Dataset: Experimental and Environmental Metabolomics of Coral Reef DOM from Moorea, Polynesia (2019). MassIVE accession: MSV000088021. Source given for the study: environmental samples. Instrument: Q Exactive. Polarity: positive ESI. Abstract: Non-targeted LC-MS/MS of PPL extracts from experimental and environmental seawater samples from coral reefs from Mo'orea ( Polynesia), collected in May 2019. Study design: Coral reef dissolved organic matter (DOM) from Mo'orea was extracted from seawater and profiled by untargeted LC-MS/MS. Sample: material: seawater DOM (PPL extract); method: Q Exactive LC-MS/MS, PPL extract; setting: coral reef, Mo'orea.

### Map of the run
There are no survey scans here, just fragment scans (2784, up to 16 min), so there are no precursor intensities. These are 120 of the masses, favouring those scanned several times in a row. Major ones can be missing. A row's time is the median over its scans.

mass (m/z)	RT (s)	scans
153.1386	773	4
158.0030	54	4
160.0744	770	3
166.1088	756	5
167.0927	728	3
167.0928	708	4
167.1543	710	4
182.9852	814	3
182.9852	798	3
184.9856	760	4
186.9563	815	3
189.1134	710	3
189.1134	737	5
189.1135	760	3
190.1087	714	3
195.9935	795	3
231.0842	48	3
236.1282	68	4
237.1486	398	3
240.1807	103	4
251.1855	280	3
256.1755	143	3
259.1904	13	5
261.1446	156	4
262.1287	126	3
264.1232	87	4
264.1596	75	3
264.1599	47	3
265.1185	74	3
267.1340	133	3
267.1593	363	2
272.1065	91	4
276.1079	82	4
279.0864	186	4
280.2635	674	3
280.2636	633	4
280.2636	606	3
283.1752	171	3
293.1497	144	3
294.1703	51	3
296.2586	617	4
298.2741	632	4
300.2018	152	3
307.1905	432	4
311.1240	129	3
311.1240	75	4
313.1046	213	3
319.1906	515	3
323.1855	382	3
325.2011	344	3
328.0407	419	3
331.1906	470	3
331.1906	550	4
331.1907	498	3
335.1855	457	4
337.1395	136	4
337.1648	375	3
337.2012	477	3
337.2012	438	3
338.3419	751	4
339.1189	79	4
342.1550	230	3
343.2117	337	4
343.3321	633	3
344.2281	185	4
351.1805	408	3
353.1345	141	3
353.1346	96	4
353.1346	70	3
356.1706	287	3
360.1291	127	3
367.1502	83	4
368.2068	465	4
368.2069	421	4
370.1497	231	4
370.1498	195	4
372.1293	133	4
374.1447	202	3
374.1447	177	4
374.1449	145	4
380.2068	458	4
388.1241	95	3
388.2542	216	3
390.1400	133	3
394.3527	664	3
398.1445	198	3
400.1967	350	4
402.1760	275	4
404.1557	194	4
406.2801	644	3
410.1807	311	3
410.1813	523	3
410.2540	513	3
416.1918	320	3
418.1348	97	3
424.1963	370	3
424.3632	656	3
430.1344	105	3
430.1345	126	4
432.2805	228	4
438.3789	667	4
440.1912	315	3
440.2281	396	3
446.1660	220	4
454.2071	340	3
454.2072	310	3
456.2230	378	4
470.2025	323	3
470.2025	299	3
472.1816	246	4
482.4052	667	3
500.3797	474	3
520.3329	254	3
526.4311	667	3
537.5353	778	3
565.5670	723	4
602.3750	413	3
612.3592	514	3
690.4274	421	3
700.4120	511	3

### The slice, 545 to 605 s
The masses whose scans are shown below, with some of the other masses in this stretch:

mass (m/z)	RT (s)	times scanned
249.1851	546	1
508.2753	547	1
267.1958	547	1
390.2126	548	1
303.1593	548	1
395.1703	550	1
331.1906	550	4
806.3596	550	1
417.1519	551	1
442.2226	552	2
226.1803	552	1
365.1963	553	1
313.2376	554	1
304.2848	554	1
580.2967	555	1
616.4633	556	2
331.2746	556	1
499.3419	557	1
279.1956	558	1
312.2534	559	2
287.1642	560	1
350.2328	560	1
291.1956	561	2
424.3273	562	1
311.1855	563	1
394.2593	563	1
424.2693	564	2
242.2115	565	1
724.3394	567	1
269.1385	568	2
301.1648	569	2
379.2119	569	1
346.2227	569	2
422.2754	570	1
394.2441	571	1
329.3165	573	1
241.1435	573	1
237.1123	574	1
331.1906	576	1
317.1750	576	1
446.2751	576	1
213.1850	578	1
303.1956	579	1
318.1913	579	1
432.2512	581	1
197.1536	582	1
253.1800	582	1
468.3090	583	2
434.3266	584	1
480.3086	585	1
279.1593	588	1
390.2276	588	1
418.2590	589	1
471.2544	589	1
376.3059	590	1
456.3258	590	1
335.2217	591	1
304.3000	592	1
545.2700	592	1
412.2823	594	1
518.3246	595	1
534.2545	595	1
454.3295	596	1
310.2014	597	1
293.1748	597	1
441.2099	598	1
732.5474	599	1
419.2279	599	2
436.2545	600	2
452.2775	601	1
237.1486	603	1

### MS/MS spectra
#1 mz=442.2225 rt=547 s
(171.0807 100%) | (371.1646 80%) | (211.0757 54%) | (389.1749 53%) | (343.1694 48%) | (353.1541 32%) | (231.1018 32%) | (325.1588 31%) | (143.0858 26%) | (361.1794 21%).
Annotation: Ion formula C25H32NO6+; adduct and structure open. (p = 0.98).
Assigned peaks: 143.0858 C11H11+; 171.0807 C12H11O+; 211.0757 C14H11O2+; 231.1018 C14H15O3+; 325.1588 C24H21O+; 343.1694 C24H23O2+; 353.1541 C25H21O2+; 361.1794 C24H25O3+; 371.1646 C25H23O3+; 389.1749 C25H25O4+ (2 H2O + NH3 lost)

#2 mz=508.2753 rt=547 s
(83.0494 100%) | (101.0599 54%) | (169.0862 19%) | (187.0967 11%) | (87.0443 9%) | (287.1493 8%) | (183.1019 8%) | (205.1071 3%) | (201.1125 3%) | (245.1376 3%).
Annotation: Likely formula C23H38O11 ([M+NH4]+, ion C23H42NO11+). (p = 0.99).
Assigned peaks: 83.0494 C5H7O+; 87.0443 C4H7O2+; 101.0599 C5H9O2+; 169.0862 C9H13O3+; 183.1019 C10H15O3+; 187.0967 C9H15O4+; 287.1493 C14H23O6+

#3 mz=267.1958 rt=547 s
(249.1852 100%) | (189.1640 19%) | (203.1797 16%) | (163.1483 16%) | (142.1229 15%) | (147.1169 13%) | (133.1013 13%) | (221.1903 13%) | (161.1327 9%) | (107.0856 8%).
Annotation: Likely formula C16H26O3 ([M+H]+, ion C16H27O3+). (p = 0.96).
Assigned peaks: 107.0856 C8H11+ (C8H16O3 lost); 133.1013 C10H13+ (C6H14O3 lost); 147.1169 C11H15+ (C5H12O3 lost); 161.1327 C12H17+ (C4H10O3 lost); 163.1483 C12H19+ (C4H8O3 lost); 189.1640 C14H21+ (C2H6O3 lost); 203.1797 C15H23+ (CH2O2 + H2O lost); 221.1903 C15H25O+ (CH2O2 lost); 249.1852 C16H25O2+ (H2O lost)

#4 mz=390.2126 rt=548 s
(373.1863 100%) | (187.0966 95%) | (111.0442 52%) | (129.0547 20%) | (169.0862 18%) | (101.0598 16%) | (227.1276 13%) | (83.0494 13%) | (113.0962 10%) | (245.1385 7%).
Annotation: Ion formula C18H32NO8+; adduct and structure open. (p = 1.00).
Assigned peaks: 83.0494 C5H7O+; 101.0598 C5H9O2+; 111.0442 C6H7O2+; 113.0962 C7H13O+; 129.0547 C6H9O3+; 169.0862 C9H13O3+; 187.0966 C9H15O4+; 227.1276 C12H19O4+ (C6H13NO4 lost); 245.1385 C12H21O5+ (C6H11NO3 lost); 373.1863 C18H29O8+ (NH3 lost)

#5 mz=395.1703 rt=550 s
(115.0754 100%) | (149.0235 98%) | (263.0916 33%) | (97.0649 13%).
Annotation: Likely formula C20H26O8 ([M+H]+, ion C20H27O8+). (p = 0.93).
Assigned peaks: 97.0649 C6H9O+; 115.0754 C6H11O2+; 149.0235 C8H5O3+; 263.0916 C14H15O5+ (C6H12O3 lost)
Chance of each structure for C20H26O8 [M+H]+: 6-[2-(5-carboxypentoxycarbonyl)benzoyl]oxyhexanoic acid, O=C(O)CCCCCOC(=O)c1ccccc1C(=O)OCCCCCC(=O)O: 0.11; CC1(C)OCC(COC(=O)c2ccccc2C(=O)OCC2COC(C)(C)O2)O1: 0.08; other: 0.81

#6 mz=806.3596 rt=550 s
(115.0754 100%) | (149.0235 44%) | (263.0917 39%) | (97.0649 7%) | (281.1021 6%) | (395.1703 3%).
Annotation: Appears at about the same time as scan 5, and the two masses fit one molecule, C20H26O8, as [M+H]+ there and [2M+NH4]+ here. From this scan alone: Small ions: 115.0754 C6H11O2+, 97.0649 C6H9O+.

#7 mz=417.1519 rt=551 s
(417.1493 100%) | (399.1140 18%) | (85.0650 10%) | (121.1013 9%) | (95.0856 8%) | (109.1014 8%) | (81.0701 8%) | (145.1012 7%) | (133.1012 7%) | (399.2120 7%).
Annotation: Elutes with scan 5, and together they fit one molecule, C20H26O8, as [M+H]+ there and [M+Na]+ here. Without that clue: Small ions: 145.1012 C11H13+, 133.1012 C10H13+, 121.1013 C9H13+, 109.1014 C8H13+, 95.0856 C7H11+, 85.0650 C5H9O+, 81.0701 C6H9+.

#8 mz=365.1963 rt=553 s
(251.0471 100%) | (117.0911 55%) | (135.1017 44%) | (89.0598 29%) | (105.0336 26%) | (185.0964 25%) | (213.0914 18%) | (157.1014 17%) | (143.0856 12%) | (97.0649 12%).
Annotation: Likely formula C20H28O6 ([M+H]+, ion C20H29O6+). (p = 0.82).
Assigned peaks: 89.0598 C4H9O2+; 97.0649 C6H9O+; 105.0336 C7H5O+; 117.0911 C6H13O2+; 135.1017 C6H15O3+; 143.0856 C11H11+; 157.1014 C12H13+; 185.0964 C13H13O+ (C7H16O5 lost)

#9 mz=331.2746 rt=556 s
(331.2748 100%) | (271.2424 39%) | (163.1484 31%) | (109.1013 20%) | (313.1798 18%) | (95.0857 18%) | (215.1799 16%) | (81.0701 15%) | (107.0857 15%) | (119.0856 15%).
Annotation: Tentative composition C21H35N2O+. This ion alone may not settle the call. (p = 0.63).
Assigned peaks: 81.0701 C6H9+; 95.0857 C7H11+; 107.0857 C8H11+; 109.1013 C8H13+; 119.0856 C9H11+; 163.1484 C12H19+ (C9H16N2O lost); 215.1799 C16H23+ (C5H12N2O lost); 271.2424 C20H31+ (CH4N2O lost); 331.2748 C21H35N2O+ precursor

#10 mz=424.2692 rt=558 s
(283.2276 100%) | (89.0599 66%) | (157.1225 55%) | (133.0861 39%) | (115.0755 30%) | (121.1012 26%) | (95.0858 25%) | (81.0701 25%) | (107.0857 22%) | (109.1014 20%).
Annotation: Tentative composition C23H38NO6+. (p = 0.80).
Assigned peaks: 81.0701 C6H9+; 95.0858 C7H11+; 107.0857 C8H11+; 109.1014 C8H13+; 115.0755 C6H11O2+; 121.1012 C9H13+; 157.1225 C9H17O2+; 283.2276 C17H31O3+ (C6H7NO3 lost)

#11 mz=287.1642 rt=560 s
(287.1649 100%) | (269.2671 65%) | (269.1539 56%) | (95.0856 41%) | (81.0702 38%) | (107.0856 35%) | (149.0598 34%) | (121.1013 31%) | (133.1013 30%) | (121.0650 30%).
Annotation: Ion formula C18H23O3+; adduct and structure open. (p = 0.99).
Assigned peaks: 81.0702 C6H9+; 95.0856 C7H11+ (C11H12O3 lost); 107.0856 C8H11+ (C10H12O3 lost); 121.0650 C8H9O+ (C10H14O2 lost); 121.1013 C9H13+ (C9H10O3 lost); 133.1013 C10H13+ (C8H10O3 lost); 149.0598 C9H9O2+ (C9H14O lost); 269.1539 C18H21O2+ (H2O lost); 287.1649 C18H23O3+ precursor

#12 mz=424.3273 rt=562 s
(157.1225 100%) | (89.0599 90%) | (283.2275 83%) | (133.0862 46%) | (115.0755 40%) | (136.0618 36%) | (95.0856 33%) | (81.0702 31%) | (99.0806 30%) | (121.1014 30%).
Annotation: [M+NH4]+ of C21H42O7; best candidate, uncertain: C=CCOCC(C)OCC(C)OCC(C)OCC(C)OCC(C)OCC(C)O. A better scan would help confirm this. (p = 0.57).
Assigned peaks: 81.0702 C6H9+; 89.0599 C4H9O2+; 95.0856 C7H11+; 99.0806 C6H11O+; 115.0755 C6H11O2+; 121.1014 C9H13+; 133.0862 C6H13O3+; 157.1225 C9H17O2+
Chance of each structure for C21H42O7 [M+NH4]+: C=CCOCC(C)OCC(C)OCC(C)OCC(C)OCC(C)OCC(C)O: 0.57; other: 0.43

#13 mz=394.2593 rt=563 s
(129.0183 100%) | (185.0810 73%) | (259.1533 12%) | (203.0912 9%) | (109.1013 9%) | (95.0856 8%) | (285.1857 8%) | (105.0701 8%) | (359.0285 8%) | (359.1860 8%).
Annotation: Likely formula C22H32O5 ([M+NH4]+, ion C22H36NO5+). (p = 0.78).
Assigned peaks: 95.0856 C7H11+; 105.0701 C8H9+; 109.1013 C8H13+; 129.0183 C5H5O4+; 185.0810 C9H13O4+; 203.0912 C9H15O5+ (C13H21N lost); 285.1857 C19H25O2+

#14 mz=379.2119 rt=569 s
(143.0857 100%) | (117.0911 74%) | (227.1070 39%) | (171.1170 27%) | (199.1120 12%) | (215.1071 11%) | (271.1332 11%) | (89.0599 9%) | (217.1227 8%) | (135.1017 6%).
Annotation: Likely formula C21H30O6 ([M+H]+, ion C21H31O6+). (p = 0.72).
Assigned peaks: 117.0911 C6H13O2+; 135.1017 C6H15O3+; 143.0857 C11H11+; 171.1170 C13H15+; 199.1120 C14H15O+ (C7H16O5 lost); 215.1071 C14H15O2+ (C7H16O4 lost); 217.1227 C14H17O2+ (C7H14O4 lost)

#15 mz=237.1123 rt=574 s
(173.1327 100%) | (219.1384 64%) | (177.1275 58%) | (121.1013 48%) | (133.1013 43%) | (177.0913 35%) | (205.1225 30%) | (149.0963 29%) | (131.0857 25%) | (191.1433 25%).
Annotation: Ion formula C13H17O4+; adduct and structure open. (p = 1.00).
Assigned peaks: 121.1013 C9H13+ (C4H4O4 lost); 131.0857 C10H11+ (C3H6O4 lost); 133.1013 C10H13+ (C3H4O4 lost); 149.0963 C10H13O+ (C3H4O3 lost); 177.0913 C11H13O2+ (C2H4O2 lost)

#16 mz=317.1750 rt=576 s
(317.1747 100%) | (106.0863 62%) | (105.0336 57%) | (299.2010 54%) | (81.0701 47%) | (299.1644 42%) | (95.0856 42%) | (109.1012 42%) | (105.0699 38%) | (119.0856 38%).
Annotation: Ion formula C19H25O4+; adduct and structure open. (p = 0.98).
Assigned peaks: 81.0701 C6H9+; 95.0856 C7H11+; 105.0336 C7H5O+; 105.0699 C8H9+; 109.1012 C8H13+; 119.0856 C9H11+ (C10H14O4 lost); 299.1644 C19H23O3+ (H2O lost); 317.1747 C19H25O4+ precursor

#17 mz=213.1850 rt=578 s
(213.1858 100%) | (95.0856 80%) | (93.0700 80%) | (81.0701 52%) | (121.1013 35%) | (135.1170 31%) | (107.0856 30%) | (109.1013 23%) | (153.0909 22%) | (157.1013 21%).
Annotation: Likely formula C13H24O2 ([M+H]+, ion C13H25O2+). (p = 0.89).
Assigned peaks: 81.0701 C6H9+ (C7H16O2 lost); 93.0700 C7H9+; 95.0856 C7H11+ (C6H14O2 lost); 107.0856 C8H11+; 109.1013 C8H13+ (C5H12O2 lost); 135.1170 C10H15+; 213.1858 C13H25O2+ precursor

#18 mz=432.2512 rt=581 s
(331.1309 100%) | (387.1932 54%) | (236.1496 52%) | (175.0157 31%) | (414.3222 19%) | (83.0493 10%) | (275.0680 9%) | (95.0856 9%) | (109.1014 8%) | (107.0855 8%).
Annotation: Tentative formulas, best first: C21H39NO6P+ 0.31. Neutral losses: C2H7N to 387.1932. Small ions: 109.1014 C8H13+, 107.0855 C8H11+, 95.0856 C7H11+, 83.0493 C5H7O+.

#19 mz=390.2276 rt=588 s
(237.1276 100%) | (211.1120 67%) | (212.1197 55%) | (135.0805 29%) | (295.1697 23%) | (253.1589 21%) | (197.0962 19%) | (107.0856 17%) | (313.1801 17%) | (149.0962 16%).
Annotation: Likely formula C22H28O5 ([M+NH4]+, ion C22H32NO5+). (p = 0.94).
Assigned peaks: 107.0856 C8H11+; 135.0805 C9H11O+; 149.0962 C10H13O+; 197.0962 C14H13O+ (C8H19NO4 lost); 211.1120 C15H15O+ (C7H17NO4 lost); 212.1197 C15H16O+•; 253.1589 C18H21O+ (C4H11NO4 lost); 295.1697 C20H23O2+; 313.1801 C20H25O3+ (C2H7NO2 lost)

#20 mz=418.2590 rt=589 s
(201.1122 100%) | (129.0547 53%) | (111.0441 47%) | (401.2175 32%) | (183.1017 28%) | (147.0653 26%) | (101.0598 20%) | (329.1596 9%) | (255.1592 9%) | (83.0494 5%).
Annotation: Tentative composition C24H36NO5+. (p = 0.61).
Assigned peaks: 83.0494 C5H7O+; 101.0598 C5H9O2+; 111.0441 C6H7O2+; 129.0547 C6H9O3+; 147.0653 C6H11O4+; 183.1017 C10H15O3+; 201.1122 C10H17O4+; 255.1592 C14H23O4+ (C10H13NO lost)

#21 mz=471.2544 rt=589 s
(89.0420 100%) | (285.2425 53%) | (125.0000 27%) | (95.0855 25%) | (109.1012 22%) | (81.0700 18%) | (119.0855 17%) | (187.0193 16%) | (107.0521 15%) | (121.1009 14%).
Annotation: Small ions: 121.1009 C9H13+, 119.0855 C9H11+, 109.1012 C8H13+, 95.0855 C7H11+, 81.0700 C6H9+.

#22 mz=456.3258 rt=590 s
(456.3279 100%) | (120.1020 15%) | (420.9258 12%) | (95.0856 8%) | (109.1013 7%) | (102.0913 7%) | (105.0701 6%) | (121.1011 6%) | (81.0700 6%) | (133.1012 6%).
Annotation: Small ions: 133.1012 C10H13+, 121.1011 C9H13+, 120.1020 C5H14NO2+, 109.1013 C8H13+, 105.0701 C8H9+, 102.0913 C5H12NO+, 95.0856 C7H11+, 81.0700 C6H9+.

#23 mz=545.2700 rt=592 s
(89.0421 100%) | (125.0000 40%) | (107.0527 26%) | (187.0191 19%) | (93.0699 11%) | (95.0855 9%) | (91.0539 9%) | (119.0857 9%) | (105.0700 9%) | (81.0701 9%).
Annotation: Tentative formulas, best first: C27H46O7PS+ 0.12. Small ions: 119.0857 C9H11+, 105.0700 C8H9+, 95.0855 C7H11+, 93.0699 C7H9+, 91.0539 C7H7+, 81.0701 C6H9+.

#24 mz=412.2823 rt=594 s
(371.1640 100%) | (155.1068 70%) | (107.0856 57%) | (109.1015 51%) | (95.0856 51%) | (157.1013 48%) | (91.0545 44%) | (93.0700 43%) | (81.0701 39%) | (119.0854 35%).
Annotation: Ion formula C19H43NO6P+; adduct and structure open. (p = 0.98). Class: Glycerophospholipids. A better scan would help confirm this.
Assigned peaks: 81.0701 C6H9+; 91.0545 C7H7+; 93.0700 C7H9+; 95.0856 C7H11+; 107.0856 C8H11+; 109.1015 C8H13+; 119.0854 C9H11+; 155.1068 C9H15O2+; 157.1013 C12H13+

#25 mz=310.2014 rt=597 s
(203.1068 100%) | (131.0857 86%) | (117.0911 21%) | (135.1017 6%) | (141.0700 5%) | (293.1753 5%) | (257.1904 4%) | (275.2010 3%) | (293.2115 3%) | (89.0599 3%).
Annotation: Likely formula C17H24O4 ([M+NH4]+, ion C17H28NO4+). (p = 0.99).
Assigned peaks: 117.0911 C6H13O2+ (C11H15NO2 lost); 131.0857 C10H11+ (C7H17NO4 lost); 135.1017 C6H15O3+ (C11H13NO lost); 141.0700 C11H9+; 293.1753 C17H25O4+ (NH3 lost)

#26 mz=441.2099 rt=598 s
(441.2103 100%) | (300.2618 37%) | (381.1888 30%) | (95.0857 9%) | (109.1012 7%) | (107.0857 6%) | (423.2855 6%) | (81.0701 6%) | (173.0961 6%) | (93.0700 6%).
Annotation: Likely formula C20H34O9 ([M+Na]+, ion C20H34NaO9+). A better scan would help confirm this. (p = 0.79).
Assigned peaks: 81.0701 C6H9+; 93.0700 C7H9+; 95.0857 C7H11+; 107.0857 C8H11+; 109.1012 C8H13+; 173.0961 C12H13O+; 381.1888 C18H30NaO7+ (C2H4O2 lost); 441.2103 C20H34NaO9+ precursor

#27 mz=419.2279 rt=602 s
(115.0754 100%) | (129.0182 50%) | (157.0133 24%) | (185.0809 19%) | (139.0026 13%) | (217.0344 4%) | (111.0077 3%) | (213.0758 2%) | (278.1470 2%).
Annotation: Elutes with scan 26, and together they fit one molecule, C20H34O9, as [M+Na]+ there and [M+H]+ here. [M+H]+ of C20H34O9; a weak lead is CCCCOC(=O)COC(=O)CC(O)(CC(=O)OCCCC)C(=O)OCCCC or something close to it. (p = 0.51).
Assigned peaks: 115.0754 C6H11O2+; 129.0182 C5H5O4+; 157.0133 C6H5O5+; 185.0809 C9H13O4+; 217.0344 C8H9O7+

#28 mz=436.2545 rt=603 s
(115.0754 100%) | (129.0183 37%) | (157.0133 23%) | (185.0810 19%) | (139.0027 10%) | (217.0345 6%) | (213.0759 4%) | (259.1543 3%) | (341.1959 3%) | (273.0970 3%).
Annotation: Appears at about the same time as scan 27, and together they fit one molecule, C20H34O9, as [M+H]+ there and [M+NH4]+ here. [M+NH4]+ of C20H34O9; a weak lead is CCCCOC(=O)COC(=O)CC(O)(CC(=O)OCCCC)C(=O)OCCCC or something close to it. (p = 0.52).
Assigned peaks: 115.0754 C6H11O2+; 129.0183 C5H5O4+; 157.0133 C6H5O5+; 185.0810 C9H13O4+; 213.0759 C10H13O5+; 217.0345 C8H9O7+

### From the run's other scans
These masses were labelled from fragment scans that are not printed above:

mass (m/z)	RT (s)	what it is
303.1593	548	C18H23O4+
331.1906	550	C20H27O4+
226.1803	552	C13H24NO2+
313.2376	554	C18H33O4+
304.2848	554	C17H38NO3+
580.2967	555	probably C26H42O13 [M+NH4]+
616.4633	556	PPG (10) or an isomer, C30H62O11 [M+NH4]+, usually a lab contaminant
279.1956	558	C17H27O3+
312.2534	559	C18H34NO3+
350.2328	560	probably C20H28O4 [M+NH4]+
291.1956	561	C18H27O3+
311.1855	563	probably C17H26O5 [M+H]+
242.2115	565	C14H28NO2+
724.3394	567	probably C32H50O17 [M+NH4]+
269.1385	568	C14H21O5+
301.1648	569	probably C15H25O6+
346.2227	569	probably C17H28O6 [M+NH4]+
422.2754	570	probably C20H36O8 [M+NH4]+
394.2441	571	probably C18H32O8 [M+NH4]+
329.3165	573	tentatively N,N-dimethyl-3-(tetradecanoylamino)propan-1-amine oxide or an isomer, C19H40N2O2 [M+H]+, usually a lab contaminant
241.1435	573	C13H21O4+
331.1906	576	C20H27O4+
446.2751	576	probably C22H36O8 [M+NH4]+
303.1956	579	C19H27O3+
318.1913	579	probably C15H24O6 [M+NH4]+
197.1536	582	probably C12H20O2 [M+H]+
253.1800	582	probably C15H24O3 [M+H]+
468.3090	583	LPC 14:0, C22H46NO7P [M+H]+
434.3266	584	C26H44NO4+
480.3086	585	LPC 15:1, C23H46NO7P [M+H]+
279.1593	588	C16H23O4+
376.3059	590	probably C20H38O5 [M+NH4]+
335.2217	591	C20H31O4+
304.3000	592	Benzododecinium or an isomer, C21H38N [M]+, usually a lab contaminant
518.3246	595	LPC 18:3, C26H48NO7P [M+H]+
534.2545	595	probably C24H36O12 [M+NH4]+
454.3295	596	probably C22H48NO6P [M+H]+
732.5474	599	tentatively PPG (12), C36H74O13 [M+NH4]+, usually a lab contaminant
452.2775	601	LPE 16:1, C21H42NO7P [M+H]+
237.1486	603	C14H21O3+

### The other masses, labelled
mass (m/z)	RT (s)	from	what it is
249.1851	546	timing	probably [M+H-H2O]+ of the molecule that gives 267.1958 (C16H26O3)
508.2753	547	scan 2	probably C23H38O11 [M+NH4]+
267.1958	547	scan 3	probably C16H26O3 [M+H]+
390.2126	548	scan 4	C18H32NO8+
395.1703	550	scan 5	probably C20H26O8 [M+H]+
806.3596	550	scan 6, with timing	probably [2M+NH4]+ of the molecule that gives 395.1703 (C20H26O8)
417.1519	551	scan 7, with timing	probably [M+Na]+ of the molecule that gives 395.1703 (C20H26O8)
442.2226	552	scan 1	C25H32NO6+
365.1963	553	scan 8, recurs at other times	probably C20H28O6 [M+H]+ (perhaps background, or a peak's tail)
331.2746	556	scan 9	tentatively C21H35N2O+
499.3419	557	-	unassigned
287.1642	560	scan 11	C18H23O3+
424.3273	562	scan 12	tentatively C=CCOCC(C)OCC(C)OCC(C)OCC(C)OCC(C)OCC(C)O, C21H42O7 [M+NH4]+, usually a lab contaminant
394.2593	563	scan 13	probably C22H32O5 [M+NH4]+
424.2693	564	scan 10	tentatively C23H38NO6+
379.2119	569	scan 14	probably C21H30O6 [M+H]+
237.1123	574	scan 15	C13H17O4+
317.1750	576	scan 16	C19H25O4+
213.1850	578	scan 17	probably C13H24O2 [M+H]+
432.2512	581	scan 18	unassigned
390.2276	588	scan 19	probably C22H28O5 [M+NH4]+
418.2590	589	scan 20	tentatively C24H36NO5+
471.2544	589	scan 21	unassigned
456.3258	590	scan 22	unassigned
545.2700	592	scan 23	unassigned
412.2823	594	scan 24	probably C19H43NO6P+
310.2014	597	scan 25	probably C17H24O4 [M+NH4]+
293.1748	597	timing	probably [M+H]+ of the molecule that gives 310.2014 (C17H24O4)
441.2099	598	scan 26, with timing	probably [M+Na]+ of the molecule that gives 419.2279 (C20H34O9), usually a lab contaminant
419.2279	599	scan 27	tentatively CCCCOC(=O)COC(=O)CC(O)(CC(=O)OCCCC)C(=O)OCCCC or an isomer, C20H34O9 [M+H]+, usually a lab contaminant
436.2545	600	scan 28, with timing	probably [M+NH4]+ of the molecule that gives 419.2279 (C20H34O9), usually a lab contaminant

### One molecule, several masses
- At 547 s, 2 masses probably come from one molecule, C16H26O3: 267.1958 [M+H]+ and 249.1851 [M+H-H2O]+.
- At 550 s, 3 masses probably come from one molecule, C20H26O8: 395.1703 [M+H]+, 417.1519 [M+Na]+ and 806.3596 [2M+NH4]+.
- At 597 s, 2 masses probably come from one molecule, C17H24O4: 310.2014 [M+NH4]+ and 293.1748 [M+H]+.
- At 599 s, 3 masses probably come from one molecule, tentatively CCCCOC(=O)COC(=O)CC(O)(CC(=O)OCCCC)C(=O)OCCCC or an isomer (C20H34O9), usually a lab contaminant: 419.2279 [M+H]+, 441.2099 [M+Na]+ and 436.2545 [M+NH4]+.